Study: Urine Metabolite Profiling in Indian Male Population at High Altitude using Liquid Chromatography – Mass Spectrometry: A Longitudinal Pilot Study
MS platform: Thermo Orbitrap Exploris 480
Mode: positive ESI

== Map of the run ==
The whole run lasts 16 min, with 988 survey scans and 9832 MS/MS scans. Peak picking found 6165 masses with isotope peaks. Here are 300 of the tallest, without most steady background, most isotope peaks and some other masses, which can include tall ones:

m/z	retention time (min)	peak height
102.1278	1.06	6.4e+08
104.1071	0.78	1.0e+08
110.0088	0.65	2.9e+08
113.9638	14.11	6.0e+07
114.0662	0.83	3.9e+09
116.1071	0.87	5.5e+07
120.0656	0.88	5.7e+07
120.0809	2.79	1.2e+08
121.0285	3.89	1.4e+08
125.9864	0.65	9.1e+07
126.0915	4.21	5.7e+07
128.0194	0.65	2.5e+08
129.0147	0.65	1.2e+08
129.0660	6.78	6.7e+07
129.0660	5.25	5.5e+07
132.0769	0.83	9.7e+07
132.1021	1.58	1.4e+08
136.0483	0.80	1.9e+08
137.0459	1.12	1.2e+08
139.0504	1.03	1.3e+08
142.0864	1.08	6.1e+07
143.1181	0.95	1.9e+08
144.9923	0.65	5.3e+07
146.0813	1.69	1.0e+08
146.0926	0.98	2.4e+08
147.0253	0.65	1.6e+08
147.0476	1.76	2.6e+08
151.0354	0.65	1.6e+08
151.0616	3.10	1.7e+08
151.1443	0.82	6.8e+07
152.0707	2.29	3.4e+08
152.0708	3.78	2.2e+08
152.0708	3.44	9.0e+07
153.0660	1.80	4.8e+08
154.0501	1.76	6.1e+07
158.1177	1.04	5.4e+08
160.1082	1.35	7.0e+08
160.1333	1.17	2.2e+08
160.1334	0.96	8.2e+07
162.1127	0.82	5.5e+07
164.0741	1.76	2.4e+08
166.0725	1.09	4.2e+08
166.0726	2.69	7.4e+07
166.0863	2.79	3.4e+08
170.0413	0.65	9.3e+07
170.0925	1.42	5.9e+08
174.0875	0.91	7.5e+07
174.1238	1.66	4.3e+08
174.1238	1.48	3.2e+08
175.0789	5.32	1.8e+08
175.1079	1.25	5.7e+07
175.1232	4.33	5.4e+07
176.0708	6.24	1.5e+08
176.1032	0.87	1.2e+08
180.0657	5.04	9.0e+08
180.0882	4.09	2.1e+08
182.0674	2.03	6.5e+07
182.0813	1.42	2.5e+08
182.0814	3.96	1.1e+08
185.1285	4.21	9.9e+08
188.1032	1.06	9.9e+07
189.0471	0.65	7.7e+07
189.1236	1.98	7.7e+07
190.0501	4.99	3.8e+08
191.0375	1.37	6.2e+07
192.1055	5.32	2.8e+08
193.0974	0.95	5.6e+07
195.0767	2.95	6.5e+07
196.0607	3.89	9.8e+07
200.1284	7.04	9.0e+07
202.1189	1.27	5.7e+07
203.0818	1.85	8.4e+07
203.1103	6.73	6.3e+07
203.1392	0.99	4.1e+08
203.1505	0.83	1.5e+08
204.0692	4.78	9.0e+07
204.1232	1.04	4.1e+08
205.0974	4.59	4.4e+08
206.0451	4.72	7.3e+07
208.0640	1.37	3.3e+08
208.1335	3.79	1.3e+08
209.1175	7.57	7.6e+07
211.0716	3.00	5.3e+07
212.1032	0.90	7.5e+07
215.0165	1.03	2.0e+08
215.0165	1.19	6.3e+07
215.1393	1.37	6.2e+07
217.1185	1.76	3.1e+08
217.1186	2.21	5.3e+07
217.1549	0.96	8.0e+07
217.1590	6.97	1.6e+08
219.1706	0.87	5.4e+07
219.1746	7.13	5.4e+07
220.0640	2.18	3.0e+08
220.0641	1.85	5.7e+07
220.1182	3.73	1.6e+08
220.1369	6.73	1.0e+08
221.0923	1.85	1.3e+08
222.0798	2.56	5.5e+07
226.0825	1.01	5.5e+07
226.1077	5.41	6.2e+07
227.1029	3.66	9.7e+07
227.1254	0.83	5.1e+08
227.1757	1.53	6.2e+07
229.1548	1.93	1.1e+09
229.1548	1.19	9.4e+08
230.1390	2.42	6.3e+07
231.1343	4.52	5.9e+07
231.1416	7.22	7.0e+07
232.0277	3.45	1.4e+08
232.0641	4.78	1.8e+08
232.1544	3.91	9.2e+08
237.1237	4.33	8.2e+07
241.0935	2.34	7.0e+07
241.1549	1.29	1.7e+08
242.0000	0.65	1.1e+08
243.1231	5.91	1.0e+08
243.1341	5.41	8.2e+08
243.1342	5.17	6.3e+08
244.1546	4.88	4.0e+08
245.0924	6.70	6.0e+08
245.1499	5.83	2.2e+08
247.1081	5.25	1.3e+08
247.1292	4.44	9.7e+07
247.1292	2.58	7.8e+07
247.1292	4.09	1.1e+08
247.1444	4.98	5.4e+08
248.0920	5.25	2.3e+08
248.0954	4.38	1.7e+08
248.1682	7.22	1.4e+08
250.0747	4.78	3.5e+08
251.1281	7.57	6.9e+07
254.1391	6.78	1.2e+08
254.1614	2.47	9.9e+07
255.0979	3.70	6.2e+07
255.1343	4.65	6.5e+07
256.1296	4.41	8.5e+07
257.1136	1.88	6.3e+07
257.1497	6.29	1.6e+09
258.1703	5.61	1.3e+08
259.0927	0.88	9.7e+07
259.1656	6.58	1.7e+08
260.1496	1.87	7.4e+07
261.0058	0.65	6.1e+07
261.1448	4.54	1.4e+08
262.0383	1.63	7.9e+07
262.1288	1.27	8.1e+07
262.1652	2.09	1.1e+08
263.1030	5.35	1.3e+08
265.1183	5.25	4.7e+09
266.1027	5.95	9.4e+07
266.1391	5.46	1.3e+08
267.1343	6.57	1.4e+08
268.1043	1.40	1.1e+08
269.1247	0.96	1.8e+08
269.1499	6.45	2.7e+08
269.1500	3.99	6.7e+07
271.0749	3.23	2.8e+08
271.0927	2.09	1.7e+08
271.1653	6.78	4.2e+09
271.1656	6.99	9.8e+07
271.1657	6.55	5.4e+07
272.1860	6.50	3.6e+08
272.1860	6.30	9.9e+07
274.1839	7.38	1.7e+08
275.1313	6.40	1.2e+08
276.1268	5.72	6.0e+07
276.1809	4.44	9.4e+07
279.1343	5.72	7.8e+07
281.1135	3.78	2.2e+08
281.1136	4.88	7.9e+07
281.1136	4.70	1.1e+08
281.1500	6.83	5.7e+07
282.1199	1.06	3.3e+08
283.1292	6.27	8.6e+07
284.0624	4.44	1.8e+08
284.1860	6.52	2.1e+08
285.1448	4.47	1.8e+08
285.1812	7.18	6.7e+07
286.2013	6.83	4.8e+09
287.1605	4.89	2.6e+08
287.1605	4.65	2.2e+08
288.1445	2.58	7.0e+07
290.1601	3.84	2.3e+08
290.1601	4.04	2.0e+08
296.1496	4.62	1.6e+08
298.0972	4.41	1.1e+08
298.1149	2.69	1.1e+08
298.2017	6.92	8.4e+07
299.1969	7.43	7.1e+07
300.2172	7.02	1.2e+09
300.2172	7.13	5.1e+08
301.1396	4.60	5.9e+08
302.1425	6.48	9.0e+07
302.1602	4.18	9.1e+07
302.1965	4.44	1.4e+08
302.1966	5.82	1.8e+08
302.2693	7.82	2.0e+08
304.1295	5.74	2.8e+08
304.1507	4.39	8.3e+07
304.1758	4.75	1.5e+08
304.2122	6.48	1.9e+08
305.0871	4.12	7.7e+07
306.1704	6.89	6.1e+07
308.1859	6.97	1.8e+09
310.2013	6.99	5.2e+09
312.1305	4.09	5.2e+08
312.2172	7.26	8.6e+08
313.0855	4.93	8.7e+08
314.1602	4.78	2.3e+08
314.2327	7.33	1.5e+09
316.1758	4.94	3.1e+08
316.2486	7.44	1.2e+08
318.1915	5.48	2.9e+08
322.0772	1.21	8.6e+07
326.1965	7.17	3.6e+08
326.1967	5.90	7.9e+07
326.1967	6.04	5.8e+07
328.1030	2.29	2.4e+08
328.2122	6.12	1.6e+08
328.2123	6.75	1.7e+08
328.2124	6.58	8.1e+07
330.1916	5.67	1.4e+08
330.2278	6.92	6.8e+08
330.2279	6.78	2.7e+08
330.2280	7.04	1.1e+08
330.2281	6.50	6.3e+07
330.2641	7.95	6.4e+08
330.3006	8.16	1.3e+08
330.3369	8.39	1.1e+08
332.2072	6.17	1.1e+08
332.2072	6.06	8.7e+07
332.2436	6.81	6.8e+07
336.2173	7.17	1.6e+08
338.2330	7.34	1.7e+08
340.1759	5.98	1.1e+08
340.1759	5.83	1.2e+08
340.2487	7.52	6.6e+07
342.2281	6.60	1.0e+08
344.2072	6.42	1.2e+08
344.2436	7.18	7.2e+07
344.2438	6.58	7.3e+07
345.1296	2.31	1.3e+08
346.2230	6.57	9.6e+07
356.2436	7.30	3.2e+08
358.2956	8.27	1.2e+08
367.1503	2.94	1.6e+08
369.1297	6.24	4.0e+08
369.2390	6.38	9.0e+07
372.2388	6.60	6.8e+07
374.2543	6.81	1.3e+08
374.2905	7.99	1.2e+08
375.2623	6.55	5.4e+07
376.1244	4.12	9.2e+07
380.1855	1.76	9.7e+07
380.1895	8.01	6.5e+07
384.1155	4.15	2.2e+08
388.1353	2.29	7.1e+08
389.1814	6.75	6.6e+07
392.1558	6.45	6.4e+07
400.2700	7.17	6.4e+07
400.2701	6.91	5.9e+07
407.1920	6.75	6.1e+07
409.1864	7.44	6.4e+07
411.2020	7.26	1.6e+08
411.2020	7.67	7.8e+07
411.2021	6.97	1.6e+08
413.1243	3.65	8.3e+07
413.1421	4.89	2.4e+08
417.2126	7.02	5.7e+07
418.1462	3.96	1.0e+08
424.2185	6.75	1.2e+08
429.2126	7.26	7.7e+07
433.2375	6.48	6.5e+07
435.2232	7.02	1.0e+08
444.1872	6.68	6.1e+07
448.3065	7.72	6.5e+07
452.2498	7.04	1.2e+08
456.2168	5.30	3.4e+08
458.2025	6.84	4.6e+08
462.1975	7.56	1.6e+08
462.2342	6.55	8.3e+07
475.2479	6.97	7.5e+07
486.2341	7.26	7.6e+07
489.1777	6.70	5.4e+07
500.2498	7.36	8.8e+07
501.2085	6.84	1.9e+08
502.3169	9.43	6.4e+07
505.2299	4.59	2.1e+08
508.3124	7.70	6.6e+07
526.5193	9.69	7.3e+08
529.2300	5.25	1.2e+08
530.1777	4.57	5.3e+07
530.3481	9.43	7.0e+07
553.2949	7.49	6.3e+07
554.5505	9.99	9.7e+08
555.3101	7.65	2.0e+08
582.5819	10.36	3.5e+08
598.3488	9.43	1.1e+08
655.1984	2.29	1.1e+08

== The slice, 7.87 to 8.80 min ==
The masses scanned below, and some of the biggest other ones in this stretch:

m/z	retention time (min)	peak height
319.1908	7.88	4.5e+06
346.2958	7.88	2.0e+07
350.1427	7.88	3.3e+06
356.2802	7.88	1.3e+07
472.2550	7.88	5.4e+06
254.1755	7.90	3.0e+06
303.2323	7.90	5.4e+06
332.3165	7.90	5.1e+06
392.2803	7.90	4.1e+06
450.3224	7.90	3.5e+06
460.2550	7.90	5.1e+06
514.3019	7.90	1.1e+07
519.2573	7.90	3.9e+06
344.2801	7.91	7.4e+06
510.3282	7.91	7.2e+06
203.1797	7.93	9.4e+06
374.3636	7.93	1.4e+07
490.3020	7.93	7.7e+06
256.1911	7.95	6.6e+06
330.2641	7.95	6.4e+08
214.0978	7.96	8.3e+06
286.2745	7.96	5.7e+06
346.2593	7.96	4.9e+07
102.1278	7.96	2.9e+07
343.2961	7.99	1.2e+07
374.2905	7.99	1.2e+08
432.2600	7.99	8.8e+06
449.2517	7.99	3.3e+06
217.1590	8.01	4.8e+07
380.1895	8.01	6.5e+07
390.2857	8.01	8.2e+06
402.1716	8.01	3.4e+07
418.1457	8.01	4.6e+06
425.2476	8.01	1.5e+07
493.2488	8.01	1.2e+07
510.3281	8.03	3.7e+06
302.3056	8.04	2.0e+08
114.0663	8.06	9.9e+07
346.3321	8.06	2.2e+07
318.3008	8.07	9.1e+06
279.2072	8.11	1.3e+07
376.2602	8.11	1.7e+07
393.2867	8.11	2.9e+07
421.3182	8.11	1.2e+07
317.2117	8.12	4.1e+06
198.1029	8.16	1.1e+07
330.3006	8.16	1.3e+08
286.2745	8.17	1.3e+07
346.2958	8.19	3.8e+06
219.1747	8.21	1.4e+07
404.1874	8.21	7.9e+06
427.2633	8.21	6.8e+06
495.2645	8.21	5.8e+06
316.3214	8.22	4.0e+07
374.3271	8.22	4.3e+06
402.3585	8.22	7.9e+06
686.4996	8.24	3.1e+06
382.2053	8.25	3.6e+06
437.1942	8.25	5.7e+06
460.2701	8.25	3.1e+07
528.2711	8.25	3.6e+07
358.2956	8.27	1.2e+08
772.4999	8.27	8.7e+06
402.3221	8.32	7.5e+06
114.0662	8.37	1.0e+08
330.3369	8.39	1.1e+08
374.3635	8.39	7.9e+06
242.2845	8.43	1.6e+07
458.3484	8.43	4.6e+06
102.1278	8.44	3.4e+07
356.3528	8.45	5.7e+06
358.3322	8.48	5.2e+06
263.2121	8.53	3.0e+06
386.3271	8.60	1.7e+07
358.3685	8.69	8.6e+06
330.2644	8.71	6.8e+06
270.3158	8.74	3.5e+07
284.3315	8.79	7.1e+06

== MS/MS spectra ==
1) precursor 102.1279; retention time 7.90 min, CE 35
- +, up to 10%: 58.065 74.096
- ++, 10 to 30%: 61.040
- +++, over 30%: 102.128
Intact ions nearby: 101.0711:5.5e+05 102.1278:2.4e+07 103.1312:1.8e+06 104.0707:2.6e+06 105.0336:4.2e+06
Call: The ion is C6H16N+.

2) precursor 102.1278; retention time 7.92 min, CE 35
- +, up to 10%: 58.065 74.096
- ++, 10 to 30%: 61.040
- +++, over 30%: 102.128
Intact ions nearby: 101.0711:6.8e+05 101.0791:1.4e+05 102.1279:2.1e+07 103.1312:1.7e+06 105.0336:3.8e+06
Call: The ion is C6H16N+.

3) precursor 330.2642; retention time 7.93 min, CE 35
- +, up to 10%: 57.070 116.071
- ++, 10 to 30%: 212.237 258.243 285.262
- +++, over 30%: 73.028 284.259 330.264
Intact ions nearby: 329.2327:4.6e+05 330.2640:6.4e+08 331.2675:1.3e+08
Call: The ion is C18H36NO4+. Likely class: Carboxylic acids and derivatives.
Annotated peaks: 57.070 C4H9+; 73.028 C3H5O2+; 116.071 C5H10NO2+; 212.237 C14H30N+; 258.243 C15H32NO2+; 284.259 C17H34NO2+; 330.264 precursor

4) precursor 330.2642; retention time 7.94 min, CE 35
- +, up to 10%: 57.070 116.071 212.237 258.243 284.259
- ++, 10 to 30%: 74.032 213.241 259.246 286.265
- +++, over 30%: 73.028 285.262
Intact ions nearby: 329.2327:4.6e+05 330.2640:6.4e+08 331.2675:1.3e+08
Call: The ion is C18H36NO4+. A better scan would help confirm this. Some main peaks are unassigned, so the spectrum may be mixed.

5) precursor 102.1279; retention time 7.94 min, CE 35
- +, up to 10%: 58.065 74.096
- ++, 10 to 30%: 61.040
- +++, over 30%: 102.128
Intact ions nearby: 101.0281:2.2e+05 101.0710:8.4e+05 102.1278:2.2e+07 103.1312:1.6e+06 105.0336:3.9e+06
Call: The ion is C6H16N+.

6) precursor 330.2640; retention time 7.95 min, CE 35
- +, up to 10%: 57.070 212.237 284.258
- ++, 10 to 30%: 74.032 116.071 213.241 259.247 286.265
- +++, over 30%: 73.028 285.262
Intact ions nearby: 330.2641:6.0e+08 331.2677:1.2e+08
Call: The ion is C18H36NO4+. A better scan would help confirm this. Some main peaks are unassigned, so the spectrum may be mixed.

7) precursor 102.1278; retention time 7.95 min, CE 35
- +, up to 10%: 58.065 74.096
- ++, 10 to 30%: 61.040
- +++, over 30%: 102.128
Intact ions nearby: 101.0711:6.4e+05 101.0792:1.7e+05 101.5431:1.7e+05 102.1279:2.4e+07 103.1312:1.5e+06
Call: The ion is C6H16N+.

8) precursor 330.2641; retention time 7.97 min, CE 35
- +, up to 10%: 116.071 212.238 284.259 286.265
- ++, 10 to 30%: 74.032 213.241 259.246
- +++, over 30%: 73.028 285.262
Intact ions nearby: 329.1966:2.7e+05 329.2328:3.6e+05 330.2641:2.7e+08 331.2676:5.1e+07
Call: The ion is C18H36NO4+. A better scan would help confirm this. Some main peaks are unassigned, so the spectrum may be mixed.

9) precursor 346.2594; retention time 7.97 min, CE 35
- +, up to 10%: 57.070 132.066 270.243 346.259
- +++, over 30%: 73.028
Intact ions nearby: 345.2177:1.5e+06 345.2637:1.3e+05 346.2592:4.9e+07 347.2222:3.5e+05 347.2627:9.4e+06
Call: The ion is C18H36NO5+.
Annotated peaks: 57.070 C4H9+; 73.028 C3H5O2+; 132.066 C5H10NO3+; 270.243 C16H32NO2+; 346.259 precursor

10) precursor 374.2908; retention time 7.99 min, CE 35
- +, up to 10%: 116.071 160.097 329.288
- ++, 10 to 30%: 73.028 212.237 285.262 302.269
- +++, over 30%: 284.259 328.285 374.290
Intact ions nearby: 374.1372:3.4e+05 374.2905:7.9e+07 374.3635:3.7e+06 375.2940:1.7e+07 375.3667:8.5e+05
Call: Ion formula probably C20H40NO5+.
Annotated peaks: 73.028 C3H5O2+; 116.071 C5H10NO2+; 160.097 C7H14NO3+; 212.237 C14H30N+; 284.259 C17H34NO2+; 302.269 C17H36NO3+; 328.285 C19H38NO3+; 374.290 precursor

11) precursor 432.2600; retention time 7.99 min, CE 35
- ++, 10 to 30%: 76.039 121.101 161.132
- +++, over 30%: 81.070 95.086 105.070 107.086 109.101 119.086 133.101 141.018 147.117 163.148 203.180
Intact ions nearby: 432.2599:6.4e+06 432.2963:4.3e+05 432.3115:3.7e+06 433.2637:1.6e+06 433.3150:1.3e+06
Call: The ion is C21H38NO8+.
Annotated peaks: 81.070 C6H9+; 95.086 C7H11+; 105.070 C8H9+; 107.086 C8H11+; 109.101 C8H13+; 119.086 C9H11+; 121.101 C9H13+; 133.101 C10H13+; 141.018 C6H5O4+; 147.117 C11H15+; 161.132 C12H17+; 163.148 C12H19+; 203.180 C15H23+

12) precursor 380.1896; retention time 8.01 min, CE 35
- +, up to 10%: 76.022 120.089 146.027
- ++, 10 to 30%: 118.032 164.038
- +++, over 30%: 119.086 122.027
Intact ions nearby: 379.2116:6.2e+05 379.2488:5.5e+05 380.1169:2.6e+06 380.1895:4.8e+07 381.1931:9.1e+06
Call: Ion C20H30NO4S+, likely [M+H]+ of C20H29NO4S; structure open.
Annotated peaks: 76.022 C2H6NS+; 118.032 C4H8NOS+; 119.086 C9H11+; 122.027 C3H8NO2S+; 146.027 C5H8NO2S+; 164.038 C5H10NO3S+

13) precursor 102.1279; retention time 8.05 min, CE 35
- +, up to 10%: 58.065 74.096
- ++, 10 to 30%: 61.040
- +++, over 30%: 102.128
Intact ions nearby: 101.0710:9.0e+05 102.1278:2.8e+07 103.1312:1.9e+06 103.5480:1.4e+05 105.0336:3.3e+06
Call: The ion is C6H16N+.

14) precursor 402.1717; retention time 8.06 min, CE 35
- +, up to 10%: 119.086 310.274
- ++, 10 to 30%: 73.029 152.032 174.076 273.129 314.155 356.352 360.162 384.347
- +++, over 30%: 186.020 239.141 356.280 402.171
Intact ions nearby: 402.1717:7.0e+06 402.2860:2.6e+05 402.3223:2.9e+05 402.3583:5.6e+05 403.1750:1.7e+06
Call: Elutes with scan 12, and the two masses fit one molecule, C20H29NO4S, as [M+H]+ there and [M+Na]+ here. The ion is then C20H29NNaO4S+.
Annotated peaks: 73.029 C3H5O2+; 119.086 C9H11+; 152.032 C5H7NNaO3+; 174.076 C7H12NO4+; 239.141 C15H20NaO+; 273.129 C15H22NaOS+; 314.155 C17H25NNaOS+; 360.162 C20H26NO3S+; 402.171 precursor

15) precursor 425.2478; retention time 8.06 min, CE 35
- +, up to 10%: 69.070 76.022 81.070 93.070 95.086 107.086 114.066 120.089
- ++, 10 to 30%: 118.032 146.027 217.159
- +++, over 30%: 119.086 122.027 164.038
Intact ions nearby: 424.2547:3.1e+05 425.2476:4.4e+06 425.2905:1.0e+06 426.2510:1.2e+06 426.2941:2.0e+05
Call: Tentative formulas, best first: C22H37N2O4S+, score 0.59. If right, neutral C22H36N2O4S, [M+H]+. Under C22H37N2O4S+: assigned ions: 217.159 C15H21O+, 164.038 C5H10NO3S+, 146.027 C5H8NO2S+, 122.027 C3H8NO2S+, 119.086 C9H11+, 118.032 C4H8NOS+, 107.086 C8H11+, 95.086 C7H11+, 93.070 C7H9+, 81.070 C6H9+, 76.022 C2H6NS+, 69.070 C5H9+. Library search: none.

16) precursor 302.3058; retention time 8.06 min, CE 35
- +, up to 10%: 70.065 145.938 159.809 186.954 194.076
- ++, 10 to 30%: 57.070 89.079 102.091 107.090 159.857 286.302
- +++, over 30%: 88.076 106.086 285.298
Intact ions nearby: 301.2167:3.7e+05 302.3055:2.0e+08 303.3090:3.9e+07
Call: The ion is C18H40NO2+. Some main peaks are unassigned, so the spectrum may be mixed.

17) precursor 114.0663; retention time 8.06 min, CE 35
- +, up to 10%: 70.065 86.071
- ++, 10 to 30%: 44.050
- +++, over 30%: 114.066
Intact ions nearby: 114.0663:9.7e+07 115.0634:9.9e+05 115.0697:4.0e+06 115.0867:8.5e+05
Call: Ion C4H8N3O+, likely [M+H]+ of C4H7N3O; structure open.
Annotated peaks: 44.050 C2H6N+; 86.071 C3H8N3+; 114.066 precursor
Possible structures for C4H7N3O [M+H]+ (probability): Creatinine, CN1CC(=O)NC1=N (0.30); other (0.70)

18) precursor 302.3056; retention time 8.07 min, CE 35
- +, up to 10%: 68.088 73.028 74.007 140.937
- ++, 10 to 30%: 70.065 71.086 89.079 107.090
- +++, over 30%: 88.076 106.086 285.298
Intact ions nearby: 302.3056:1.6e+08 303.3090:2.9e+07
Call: The ion is C18H40NO2+. Some main peaks are unassigned, so the spectrum may be mixed.

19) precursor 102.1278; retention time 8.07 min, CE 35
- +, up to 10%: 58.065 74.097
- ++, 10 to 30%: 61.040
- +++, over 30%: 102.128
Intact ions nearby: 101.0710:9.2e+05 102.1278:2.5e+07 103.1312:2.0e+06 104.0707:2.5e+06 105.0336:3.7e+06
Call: The ion is C6H16N+.

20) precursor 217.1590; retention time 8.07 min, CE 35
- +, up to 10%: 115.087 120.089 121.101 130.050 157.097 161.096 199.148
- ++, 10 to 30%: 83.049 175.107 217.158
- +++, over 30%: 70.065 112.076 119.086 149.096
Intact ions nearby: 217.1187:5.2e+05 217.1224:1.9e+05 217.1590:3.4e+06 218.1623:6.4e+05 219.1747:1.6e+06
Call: Mass differences fit C5H8 to 149.096. By mass alone: 149.096 C10H13O+, 121.101 C9H13+, 119.086 C9H11+, 83.049 C5H7O+. No confident formula. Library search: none.

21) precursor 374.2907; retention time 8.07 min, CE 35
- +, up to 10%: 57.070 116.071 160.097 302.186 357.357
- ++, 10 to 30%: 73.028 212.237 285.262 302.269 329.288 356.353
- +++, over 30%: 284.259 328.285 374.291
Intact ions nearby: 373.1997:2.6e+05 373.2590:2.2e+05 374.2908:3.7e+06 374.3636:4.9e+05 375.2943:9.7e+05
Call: Ion formula probably C20H40NO5+.
Annotated peaks: 57.070 C4H9+; 73.028 C3H5O2+; 116.071 C5H10NO2+; 160.097 C7H14NO3+; 212.237 C14H30N+; 284.259 C17H34NO2+; 302.269 C17H36NO3+; 328.285 C19H38NO3+; 374.291 precursor

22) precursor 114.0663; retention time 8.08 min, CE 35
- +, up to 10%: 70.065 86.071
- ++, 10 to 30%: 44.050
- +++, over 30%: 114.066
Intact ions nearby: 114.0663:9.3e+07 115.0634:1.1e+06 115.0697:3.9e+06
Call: Ion C4H8N3O+, likely [M+H]+ of C4H7N3O; structure open.
Annotated peaks: 44.050 C2H6N+; 86.071 C3H8N3+; 114.066 precursor
Possible structures for C4H7N3O [M+H]+ (probability): Creatinine, CN1CC(=O)NC1=N (0.30); other (0.70)

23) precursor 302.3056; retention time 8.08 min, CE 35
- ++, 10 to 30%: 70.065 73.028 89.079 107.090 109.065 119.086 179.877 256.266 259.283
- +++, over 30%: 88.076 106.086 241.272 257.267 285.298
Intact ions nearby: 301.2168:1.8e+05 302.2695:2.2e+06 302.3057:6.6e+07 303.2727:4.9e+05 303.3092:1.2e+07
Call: The ion is C18H40NO2+. Some main peaks are unassigned, so the spectrum may be mixed.

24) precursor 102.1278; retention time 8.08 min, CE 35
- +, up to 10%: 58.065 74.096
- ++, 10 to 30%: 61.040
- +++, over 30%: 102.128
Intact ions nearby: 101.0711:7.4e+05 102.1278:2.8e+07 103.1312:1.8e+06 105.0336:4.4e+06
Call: The ion is C6H16N+.

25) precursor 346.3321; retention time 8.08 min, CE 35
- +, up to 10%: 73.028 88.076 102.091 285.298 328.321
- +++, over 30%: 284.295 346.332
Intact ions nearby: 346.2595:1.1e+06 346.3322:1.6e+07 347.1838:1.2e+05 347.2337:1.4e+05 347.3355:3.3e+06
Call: [M+H]+ of C20H43NO3; probably 2-[2-(2-hydroxyethoxy)ethyl-tetradecylamino]ethanol, CCCCCCCCCCCCCCN(CCO)CCOCCO or a near isomer.
Annotated peaks: 73.028 C3H5O2+; 88.076 C4H10NO+; 102.091 C5H12NO+; 284.295 C18H38NO+; 328.321 C20H42NO2+; 346.332 precursor

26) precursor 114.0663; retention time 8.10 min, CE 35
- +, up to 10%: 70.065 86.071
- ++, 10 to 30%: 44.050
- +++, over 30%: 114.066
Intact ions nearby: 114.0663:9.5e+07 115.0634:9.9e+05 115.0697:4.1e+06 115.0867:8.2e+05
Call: Ion C4H8N3O+, likely [M+H]+ of C4H7N3O; structure open.
Annotated peaks: 44.050 C2H6N+; 86.071 C3H8N3+; 114.066 precursor
Possible structures for C4H7N3O [M+H]+ (probability): Creatinine, CN1CC(=O)NC1=N (0.30); other (0.70)

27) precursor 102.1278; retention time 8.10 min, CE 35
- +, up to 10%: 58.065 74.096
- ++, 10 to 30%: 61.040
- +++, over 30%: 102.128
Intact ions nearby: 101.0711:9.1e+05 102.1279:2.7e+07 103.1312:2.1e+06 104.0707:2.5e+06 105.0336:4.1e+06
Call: The ion is C6H16N+.

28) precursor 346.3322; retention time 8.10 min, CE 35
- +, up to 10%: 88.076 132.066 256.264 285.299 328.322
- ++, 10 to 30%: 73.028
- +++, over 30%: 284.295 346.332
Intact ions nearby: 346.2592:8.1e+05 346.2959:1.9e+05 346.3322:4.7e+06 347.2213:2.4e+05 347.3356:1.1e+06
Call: [M+H]+ of C20H43NO3; a weak lead is 2-[2-(2-hydroxyethoxy)ethyl-tetradecylamino]ethanol, CCCCCCCCCCCCCCN(CCO)CCOCCO or something close to it.
Annotated peaks: 73.028 C3H5O2+; 88.076 C4H10NO+; 256.264 C16H34NO+; 284.295 C18H38NO+; 328.322 C20H42NO2+; 346.332 precursor

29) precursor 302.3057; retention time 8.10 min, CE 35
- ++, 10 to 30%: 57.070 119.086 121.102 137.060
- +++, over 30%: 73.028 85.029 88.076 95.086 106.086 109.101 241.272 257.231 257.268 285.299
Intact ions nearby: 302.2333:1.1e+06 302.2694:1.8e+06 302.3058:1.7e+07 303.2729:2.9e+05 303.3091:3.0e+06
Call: Ion formula probably C18H40NO2+.

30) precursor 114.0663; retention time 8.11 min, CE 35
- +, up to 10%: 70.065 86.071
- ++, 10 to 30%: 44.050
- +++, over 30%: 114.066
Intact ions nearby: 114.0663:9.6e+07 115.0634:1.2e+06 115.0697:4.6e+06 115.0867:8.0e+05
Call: Ion C4H8N3O+, likely [M+H]+ of C4H7N3O; structure open.
Annotated peaks: 44.050 C2H6N+; 86.071 C3H8N3+; 114.066 precursor
Possible structures for C4H7N3O [M+H]+ (probability): Creatinine, CN1CC(=O)NC1=N (0.30); other (0.70)

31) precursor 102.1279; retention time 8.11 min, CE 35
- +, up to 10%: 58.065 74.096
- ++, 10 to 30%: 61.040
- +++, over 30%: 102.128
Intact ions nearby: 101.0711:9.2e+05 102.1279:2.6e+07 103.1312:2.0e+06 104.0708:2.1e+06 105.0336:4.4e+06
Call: The ion is C6H16N+.

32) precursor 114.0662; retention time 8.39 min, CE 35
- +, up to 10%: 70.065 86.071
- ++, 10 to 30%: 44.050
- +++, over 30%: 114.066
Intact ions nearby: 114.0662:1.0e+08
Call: Ion C4H8N3O+, likely [M+H]+ of C4H7N3O; structure open.
Annotated peaks: 44.050 C2H6N+; 86.071 C3H8N3+; 114.066 precursor
Possible structures for C4H7N3O [M+H]+ (probability): Creatinine, CN1CC(=O)NC1=N (0.36); other (0.64)

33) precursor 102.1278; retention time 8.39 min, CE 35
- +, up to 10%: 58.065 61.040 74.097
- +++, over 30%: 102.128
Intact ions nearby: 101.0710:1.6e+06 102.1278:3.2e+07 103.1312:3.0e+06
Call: The ion is C6H16N+.

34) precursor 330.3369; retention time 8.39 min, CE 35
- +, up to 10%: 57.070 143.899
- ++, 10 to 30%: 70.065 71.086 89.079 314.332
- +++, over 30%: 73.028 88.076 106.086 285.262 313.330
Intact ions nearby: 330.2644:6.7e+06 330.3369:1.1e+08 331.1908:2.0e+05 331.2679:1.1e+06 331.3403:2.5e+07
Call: Ion formula probably C20H44NO2+. Some main peaks are unassigned, so the spectrum may be mixed.

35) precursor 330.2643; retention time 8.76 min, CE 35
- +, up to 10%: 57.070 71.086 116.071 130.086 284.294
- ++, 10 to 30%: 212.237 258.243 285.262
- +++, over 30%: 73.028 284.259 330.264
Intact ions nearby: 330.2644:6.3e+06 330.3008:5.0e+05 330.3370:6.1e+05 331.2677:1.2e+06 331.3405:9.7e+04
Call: The ion is C18H36NO4+. Likely class: Carboxylic acids and derivatives.
Annotated peaks: 57.070 C4H9+; 71.086 C5H11+; 73.028 C3H5O2+; 116.071 C5H10NO2+; 130.086 C6H12NO2+; 212.237 C14H30N+; 258.243 C15H32NO2+; 284.259 C17H34NO2+; 330.264 precursor

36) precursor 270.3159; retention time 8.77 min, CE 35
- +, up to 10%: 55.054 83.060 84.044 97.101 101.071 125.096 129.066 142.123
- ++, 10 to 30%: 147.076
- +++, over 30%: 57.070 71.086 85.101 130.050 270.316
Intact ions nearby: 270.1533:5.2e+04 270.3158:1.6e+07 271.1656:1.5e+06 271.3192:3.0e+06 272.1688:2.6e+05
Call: The ion is C18H40N+. Likely class: Organonitrogen compounds.
Annotated peaks: 55.054 C4H7+; 57.070 C4H9+; 71.086 C5H11+; 85.101 C6H13+; 97.101 C7H13+; 270.316 precursor

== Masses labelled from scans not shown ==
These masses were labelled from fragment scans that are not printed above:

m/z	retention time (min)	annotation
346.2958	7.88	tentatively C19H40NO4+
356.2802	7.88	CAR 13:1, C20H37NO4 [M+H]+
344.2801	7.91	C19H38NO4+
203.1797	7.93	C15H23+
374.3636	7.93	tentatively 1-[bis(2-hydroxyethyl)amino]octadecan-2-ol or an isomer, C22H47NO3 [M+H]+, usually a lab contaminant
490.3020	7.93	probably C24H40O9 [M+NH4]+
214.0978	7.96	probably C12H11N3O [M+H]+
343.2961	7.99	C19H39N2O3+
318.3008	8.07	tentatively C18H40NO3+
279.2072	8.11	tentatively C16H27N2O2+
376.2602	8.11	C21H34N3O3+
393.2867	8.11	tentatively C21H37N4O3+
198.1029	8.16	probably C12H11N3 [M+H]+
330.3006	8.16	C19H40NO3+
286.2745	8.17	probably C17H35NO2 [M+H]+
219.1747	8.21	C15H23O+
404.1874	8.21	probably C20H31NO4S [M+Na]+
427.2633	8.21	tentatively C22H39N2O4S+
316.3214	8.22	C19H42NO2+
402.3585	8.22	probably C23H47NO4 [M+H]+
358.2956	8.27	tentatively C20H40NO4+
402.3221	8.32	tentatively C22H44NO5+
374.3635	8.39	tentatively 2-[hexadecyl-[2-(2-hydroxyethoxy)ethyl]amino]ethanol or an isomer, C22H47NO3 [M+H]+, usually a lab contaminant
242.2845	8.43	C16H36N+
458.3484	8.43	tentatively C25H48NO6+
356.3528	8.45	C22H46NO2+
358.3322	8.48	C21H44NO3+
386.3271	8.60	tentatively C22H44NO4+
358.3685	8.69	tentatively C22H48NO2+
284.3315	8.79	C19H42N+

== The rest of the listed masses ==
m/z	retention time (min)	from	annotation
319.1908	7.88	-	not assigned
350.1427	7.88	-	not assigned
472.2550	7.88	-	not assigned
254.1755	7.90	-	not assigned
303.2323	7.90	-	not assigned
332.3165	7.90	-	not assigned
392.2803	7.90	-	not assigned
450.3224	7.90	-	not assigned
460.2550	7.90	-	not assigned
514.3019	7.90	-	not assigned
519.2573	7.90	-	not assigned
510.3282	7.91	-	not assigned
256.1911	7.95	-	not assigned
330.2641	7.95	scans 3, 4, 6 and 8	C18H36NO4+
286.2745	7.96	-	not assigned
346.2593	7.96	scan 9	C18H36NO5+
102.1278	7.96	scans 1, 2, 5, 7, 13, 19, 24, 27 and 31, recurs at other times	probably C6H16N+ (perhaps background, or a peak's tail)
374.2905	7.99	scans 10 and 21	tentatively C20H40NO5+
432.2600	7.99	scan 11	C21H38NO8+
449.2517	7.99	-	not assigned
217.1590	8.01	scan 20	not assigned
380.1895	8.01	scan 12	probably C20H29NO4S [M+H]+
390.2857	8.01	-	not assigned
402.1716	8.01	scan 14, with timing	probably [M+Na]+ of the molecule that gives 380.1895 (C20H29NO4S)
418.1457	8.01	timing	probably [M+K]+ of the molecule that gives 380.1895 (C20H29NO4S)
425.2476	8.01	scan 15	not assigned
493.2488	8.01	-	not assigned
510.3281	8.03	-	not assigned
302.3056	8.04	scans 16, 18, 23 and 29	probably C18H40NO2+ (the spectrum may be mixed)
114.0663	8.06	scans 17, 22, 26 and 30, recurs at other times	probably C4H7N3O [M+H]+ (perhaps background, or a peak's tail)
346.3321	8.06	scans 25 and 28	likely 2-[2-(2-hydroxyethoxy)ethyl-tetradecylamino]ethanol or an isomer, C20H43NO3 [M+H]+, usually a lab contaminant
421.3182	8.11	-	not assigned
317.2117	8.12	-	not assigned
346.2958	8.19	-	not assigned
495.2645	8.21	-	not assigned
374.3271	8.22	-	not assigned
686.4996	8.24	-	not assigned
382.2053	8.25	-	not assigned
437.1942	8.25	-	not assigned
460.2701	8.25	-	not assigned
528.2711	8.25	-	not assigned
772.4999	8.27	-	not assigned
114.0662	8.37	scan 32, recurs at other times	probably C4H7N3O [M+H]+ (perhaps background, or a peak's tail)
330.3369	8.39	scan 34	tentatively C20H44NO2+ (the spectrum may be mixed)
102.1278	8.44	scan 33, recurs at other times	probably C6H16N+ (perhaps background, or a peak's tail)
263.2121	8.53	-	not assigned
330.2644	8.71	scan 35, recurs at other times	C18H36NO4+ (perhaps background, or a peak's tail)
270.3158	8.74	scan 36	C18H40N+

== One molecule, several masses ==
- At 8.01 min, 3 masses probably come from one molecule, C20H29NO4S: 380.1895 [M+H]+, 402.1716 [M+Na]+ and 418.1457 [M+K]+.